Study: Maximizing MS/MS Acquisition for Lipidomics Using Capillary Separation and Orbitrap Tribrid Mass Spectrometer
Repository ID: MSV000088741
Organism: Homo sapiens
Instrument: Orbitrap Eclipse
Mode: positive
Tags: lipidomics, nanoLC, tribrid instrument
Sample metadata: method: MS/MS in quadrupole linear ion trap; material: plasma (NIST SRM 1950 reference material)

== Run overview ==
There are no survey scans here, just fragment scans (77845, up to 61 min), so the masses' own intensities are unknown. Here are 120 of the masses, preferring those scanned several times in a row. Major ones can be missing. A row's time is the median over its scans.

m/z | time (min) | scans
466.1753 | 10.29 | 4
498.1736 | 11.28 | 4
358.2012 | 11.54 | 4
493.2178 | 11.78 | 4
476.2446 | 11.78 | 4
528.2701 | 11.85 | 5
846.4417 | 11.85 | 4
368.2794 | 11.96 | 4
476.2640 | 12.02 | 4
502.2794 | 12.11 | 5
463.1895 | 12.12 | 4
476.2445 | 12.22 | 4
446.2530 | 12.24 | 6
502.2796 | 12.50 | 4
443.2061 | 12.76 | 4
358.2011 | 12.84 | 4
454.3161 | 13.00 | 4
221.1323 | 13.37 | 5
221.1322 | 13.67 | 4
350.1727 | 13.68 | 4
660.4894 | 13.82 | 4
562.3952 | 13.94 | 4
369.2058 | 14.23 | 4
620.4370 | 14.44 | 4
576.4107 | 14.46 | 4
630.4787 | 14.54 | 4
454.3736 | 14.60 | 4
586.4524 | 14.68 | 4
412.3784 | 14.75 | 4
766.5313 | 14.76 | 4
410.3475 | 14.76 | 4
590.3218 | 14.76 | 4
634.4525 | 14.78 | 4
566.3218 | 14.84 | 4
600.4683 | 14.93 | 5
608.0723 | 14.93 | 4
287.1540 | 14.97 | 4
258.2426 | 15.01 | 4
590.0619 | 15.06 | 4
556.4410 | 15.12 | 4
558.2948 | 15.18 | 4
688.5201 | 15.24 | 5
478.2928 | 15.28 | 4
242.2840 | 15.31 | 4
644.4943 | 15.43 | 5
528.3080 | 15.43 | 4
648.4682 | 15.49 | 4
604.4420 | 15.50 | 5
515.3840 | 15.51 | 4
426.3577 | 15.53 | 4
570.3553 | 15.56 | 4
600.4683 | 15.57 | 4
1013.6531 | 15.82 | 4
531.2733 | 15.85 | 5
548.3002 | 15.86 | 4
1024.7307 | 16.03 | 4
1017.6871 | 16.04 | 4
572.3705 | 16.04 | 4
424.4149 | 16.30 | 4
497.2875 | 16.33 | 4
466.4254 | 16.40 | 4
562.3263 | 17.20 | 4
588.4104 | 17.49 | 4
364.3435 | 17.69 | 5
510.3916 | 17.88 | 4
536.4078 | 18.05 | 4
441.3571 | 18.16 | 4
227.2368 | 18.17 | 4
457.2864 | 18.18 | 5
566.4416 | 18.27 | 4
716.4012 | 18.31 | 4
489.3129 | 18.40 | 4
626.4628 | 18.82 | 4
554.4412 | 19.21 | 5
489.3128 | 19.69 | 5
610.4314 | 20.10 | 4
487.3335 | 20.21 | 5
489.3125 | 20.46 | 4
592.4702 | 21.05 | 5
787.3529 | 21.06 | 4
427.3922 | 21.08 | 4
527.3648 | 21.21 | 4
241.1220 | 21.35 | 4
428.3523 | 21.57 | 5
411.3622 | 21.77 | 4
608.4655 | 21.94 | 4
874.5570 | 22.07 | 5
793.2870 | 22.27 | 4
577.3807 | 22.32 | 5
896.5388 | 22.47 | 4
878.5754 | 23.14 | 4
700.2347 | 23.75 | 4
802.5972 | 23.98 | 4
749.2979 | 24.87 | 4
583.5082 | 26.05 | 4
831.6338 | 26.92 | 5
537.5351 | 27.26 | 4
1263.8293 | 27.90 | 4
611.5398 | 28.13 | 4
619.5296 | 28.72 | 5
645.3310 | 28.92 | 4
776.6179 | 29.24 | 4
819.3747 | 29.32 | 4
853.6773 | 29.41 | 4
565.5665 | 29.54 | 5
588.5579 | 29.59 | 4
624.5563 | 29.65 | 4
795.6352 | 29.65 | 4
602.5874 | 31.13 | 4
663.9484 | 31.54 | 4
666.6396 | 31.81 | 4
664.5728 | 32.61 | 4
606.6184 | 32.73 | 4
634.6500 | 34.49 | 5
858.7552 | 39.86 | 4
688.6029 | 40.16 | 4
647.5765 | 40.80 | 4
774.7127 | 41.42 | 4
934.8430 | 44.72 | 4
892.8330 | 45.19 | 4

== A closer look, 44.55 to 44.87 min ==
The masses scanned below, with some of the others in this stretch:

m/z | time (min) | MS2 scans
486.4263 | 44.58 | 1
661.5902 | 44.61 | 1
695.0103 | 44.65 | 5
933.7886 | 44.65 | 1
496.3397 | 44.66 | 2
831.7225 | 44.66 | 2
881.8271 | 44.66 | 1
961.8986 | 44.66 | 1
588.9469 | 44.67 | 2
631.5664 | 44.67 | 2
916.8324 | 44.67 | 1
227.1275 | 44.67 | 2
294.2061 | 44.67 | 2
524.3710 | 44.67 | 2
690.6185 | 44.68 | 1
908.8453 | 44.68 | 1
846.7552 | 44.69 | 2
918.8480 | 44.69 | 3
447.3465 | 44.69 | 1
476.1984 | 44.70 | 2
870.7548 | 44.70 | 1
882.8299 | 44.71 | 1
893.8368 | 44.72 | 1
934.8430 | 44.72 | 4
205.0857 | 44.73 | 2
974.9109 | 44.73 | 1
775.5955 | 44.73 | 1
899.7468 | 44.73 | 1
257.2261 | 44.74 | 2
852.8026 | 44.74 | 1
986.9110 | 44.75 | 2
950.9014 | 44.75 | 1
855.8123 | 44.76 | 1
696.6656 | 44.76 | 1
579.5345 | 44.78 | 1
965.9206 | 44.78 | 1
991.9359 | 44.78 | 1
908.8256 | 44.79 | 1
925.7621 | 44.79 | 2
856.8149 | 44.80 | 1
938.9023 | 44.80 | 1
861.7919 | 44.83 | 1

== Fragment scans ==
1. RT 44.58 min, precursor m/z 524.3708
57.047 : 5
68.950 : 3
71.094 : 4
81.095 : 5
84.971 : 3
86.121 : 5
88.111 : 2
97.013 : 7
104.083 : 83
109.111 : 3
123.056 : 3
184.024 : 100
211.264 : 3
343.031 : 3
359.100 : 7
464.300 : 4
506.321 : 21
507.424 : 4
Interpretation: Tentative composition C26H55NO7P+.

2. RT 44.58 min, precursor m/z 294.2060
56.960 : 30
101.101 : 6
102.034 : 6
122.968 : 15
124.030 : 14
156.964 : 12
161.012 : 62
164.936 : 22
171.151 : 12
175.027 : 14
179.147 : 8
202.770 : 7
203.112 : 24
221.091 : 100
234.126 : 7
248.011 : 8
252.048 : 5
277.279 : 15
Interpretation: Tentative composition C17H28NO3+. A better scan would help confirm this. Much of the strong signal is not assigned to this ion.

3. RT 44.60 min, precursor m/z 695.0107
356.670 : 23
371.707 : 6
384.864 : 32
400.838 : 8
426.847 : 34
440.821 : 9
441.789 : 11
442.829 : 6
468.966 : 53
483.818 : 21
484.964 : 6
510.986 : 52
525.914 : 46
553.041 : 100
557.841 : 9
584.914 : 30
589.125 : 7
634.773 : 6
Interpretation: Likely inorganic or metal-containing ion.

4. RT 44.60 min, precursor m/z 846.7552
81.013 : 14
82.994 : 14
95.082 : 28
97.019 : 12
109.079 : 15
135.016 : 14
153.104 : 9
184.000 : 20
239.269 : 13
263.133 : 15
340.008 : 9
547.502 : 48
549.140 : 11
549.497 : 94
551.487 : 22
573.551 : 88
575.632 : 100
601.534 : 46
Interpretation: Tentative composition C53H100NO6+.

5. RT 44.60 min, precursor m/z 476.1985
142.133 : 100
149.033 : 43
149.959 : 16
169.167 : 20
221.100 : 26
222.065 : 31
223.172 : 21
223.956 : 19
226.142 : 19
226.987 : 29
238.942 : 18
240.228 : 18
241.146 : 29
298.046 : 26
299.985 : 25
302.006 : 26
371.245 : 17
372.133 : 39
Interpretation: Not annotated.

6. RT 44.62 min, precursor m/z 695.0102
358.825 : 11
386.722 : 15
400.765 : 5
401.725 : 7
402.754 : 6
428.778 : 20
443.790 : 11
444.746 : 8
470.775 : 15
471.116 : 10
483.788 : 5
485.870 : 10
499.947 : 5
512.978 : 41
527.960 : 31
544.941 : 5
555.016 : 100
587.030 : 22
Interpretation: Likely inorganic or metal-containing ion.

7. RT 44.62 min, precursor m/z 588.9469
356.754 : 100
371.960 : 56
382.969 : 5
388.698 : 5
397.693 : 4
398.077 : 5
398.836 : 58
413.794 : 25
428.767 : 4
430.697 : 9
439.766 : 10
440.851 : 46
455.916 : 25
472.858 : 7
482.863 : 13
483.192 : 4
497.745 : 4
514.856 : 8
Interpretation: Likely inorganic or metal-containing ion.

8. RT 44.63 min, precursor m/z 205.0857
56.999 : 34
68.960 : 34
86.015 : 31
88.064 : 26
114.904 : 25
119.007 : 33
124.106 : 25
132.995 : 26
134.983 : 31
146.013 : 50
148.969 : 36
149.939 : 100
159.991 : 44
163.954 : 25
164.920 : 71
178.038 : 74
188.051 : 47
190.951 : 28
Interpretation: Unassigned.

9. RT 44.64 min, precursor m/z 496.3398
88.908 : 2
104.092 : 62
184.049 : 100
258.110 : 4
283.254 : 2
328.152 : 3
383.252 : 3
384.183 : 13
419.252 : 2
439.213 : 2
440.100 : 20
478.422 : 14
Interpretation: The ion is C24H51NO7P+. A better scan would help confirm this.

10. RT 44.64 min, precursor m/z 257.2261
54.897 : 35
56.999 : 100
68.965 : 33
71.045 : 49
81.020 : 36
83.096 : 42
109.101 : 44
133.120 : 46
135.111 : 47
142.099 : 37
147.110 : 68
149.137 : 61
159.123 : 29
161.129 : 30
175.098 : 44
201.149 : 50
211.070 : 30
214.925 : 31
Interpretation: No confident match or formula.

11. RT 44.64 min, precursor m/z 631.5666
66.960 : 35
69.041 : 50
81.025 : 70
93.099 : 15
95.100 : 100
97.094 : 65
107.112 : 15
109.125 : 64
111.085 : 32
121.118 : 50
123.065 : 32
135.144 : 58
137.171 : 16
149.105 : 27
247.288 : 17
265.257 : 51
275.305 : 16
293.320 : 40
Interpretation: No annotation.

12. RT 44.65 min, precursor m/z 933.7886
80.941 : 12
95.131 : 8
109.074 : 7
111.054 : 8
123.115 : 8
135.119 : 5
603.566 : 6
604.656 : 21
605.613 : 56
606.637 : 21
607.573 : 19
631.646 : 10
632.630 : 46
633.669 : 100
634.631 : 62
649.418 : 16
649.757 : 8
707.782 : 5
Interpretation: Tentative composition C59H106NaO6+. This ion alone may not settle the call.

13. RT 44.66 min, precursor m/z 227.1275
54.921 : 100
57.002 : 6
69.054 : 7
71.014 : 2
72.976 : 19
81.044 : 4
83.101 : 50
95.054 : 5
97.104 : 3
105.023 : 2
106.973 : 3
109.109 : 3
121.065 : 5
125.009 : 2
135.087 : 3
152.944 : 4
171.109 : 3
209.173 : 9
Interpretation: Tentative composition C12H19O4+. A better scan would help confirm this. Much of the strong signal is not assigned to this ion.

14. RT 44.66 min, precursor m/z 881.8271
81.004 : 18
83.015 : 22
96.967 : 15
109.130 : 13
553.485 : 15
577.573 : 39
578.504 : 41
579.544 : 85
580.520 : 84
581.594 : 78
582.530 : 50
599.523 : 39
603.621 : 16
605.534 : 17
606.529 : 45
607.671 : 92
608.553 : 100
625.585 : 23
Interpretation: Tentative composition C54H109N2O6+. This ion alone may not settle the call.

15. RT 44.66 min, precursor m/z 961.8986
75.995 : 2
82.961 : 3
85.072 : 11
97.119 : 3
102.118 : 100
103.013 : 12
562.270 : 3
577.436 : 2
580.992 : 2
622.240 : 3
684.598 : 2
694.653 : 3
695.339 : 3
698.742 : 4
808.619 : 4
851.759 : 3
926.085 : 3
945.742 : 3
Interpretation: Tentative composition C61H118NO6+. The selected precursor is its M+1 isotope peak.

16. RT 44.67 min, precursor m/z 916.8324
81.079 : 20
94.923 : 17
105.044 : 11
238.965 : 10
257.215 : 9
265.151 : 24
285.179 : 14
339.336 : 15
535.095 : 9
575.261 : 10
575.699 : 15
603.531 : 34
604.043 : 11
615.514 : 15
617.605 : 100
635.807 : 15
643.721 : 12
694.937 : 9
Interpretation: The ion is C58H110NO6+.

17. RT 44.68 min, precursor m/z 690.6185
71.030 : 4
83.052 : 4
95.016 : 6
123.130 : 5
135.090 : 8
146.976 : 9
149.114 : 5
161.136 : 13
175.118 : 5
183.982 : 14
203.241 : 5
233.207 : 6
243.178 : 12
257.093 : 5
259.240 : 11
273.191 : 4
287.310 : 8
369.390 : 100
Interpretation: Tentative composition C47H80NO2+. A better scan would help confirm this. Much of the strong signal is not assigned to this ion.

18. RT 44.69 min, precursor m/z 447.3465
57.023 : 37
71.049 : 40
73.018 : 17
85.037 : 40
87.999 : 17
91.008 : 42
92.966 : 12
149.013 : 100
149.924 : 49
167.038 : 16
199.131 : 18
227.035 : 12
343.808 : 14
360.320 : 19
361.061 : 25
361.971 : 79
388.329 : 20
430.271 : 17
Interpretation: Tentative composition C28H47O4+. Much of the strong signal is not assigned to this ion.

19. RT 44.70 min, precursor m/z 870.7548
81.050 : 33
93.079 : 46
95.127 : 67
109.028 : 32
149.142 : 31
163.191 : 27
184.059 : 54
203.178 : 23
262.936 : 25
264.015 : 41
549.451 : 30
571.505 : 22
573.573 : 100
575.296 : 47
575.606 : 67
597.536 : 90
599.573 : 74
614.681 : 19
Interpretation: Tentative composition C55H100NO6+.

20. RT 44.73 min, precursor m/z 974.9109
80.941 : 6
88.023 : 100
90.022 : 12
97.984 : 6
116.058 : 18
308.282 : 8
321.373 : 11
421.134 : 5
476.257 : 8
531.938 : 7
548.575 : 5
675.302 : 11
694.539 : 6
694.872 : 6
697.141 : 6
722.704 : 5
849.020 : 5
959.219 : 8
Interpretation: Tentative composition C62H120NO6+. Much of the strong signal is not assigned to this ion.

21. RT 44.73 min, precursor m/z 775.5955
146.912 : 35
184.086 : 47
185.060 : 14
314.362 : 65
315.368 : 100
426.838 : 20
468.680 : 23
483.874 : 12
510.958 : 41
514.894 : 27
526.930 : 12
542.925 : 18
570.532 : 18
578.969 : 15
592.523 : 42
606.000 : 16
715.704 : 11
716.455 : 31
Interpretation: Tentative composition C42H84N2O8P+. Much of the strong signal is not assigned to this ion.

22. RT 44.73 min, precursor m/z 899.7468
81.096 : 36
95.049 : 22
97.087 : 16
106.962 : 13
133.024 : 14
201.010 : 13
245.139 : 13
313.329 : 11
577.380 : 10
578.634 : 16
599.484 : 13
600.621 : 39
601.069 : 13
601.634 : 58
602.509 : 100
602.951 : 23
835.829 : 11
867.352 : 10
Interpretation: No confident match or formula.

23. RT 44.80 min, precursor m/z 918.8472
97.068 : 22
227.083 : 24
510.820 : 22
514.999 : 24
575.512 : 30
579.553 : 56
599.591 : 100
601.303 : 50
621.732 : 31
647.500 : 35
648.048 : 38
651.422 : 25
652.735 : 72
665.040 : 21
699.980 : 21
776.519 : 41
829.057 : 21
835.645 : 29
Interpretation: Tentative composition C58H112NO6+. Much of the strong signal is not assigned to this ion.

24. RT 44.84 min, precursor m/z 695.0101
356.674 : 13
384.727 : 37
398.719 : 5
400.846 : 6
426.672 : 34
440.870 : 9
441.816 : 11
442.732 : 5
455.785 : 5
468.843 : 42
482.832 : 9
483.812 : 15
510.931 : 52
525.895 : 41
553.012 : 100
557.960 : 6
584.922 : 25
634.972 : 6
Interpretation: Likely inorganic or metal-containing ion.

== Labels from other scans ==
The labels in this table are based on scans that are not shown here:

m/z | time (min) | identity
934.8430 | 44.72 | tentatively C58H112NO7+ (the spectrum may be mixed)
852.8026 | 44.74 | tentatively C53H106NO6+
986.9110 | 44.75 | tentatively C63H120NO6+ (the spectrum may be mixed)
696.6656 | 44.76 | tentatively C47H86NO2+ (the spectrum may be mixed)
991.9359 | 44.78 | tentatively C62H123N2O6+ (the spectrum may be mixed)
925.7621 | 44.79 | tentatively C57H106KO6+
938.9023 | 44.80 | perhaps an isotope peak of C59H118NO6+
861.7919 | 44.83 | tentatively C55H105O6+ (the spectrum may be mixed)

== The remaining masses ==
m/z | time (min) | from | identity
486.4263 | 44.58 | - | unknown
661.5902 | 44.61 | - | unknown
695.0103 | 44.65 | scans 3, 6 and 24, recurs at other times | probably an inorganic or metal-containing ion (perhaps background, or a peak's tail)
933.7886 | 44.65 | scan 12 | tentatively C59H106NaO6+
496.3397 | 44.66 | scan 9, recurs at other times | probably C24H51NO7P+ (perhaps background, or a peak's tail)
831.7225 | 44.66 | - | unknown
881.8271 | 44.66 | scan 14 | tentatively C54H109N2O6+
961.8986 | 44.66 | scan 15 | perhaps an isotope peak of C61H118NO6+
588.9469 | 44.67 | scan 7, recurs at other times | probably an inorganic or metal-containing ion (perhaps background, or a peak's tail)
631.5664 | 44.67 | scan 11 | unknown
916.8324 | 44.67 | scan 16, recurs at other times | probably C58H110NO6+ (perhaps background, or a peak's tail)
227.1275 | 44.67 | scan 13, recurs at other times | tentatively C12H19O4+ (the spectrum may be mixed) (perhaps background, or a peak's tail)
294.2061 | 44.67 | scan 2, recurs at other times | tentatively C17H28NO3+ (the spectrum may be mixed) (perhaps background, or a peak's tail)
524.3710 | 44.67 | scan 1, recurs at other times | tentatively C26H55NO7P+ (perhaps background, or a peak's tail)
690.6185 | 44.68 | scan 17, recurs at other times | tentatively C47H80NO2+ (the spectrum may be mixed) (perhaps background, or a peak's tail)
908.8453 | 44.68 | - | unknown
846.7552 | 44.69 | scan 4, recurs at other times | tentatively C53H100NO6+ (perhaps background, or a peak's tail)
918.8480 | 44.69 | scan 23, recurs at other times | tentatively C58H112NO6+ (the spectrum may be mixed) (perhaps background, or a peak's tail)
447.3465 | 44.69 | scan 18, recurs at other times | tentatively C28H47O4+ (the spectrum may be mixed) (perhaps background, or a peak's tail)
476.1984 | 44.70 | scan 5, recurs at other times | unknown (perhaps background, or a peak's tail)
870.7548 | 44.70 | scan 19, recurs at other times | tentatively C55H100NO6+ (perhaps background, or a peak's tail)
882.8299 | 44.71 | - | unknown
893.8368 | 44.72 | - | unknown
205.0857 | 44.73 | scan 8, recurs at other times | unknown (perhaps background, or a peak's tail)
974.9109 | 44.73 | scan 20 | tentatively C62H120NO6+ (the spectrum may be mixed)
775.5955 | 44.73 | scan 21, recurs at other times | tentatively C42H84N2O8P+ (the spectrum may be mixed) (perhaps background, or a peak's tail)
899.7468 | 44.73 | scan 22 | unknown
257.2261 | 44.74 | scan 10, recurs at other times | unknown (perhaps background, or a peak's tail)
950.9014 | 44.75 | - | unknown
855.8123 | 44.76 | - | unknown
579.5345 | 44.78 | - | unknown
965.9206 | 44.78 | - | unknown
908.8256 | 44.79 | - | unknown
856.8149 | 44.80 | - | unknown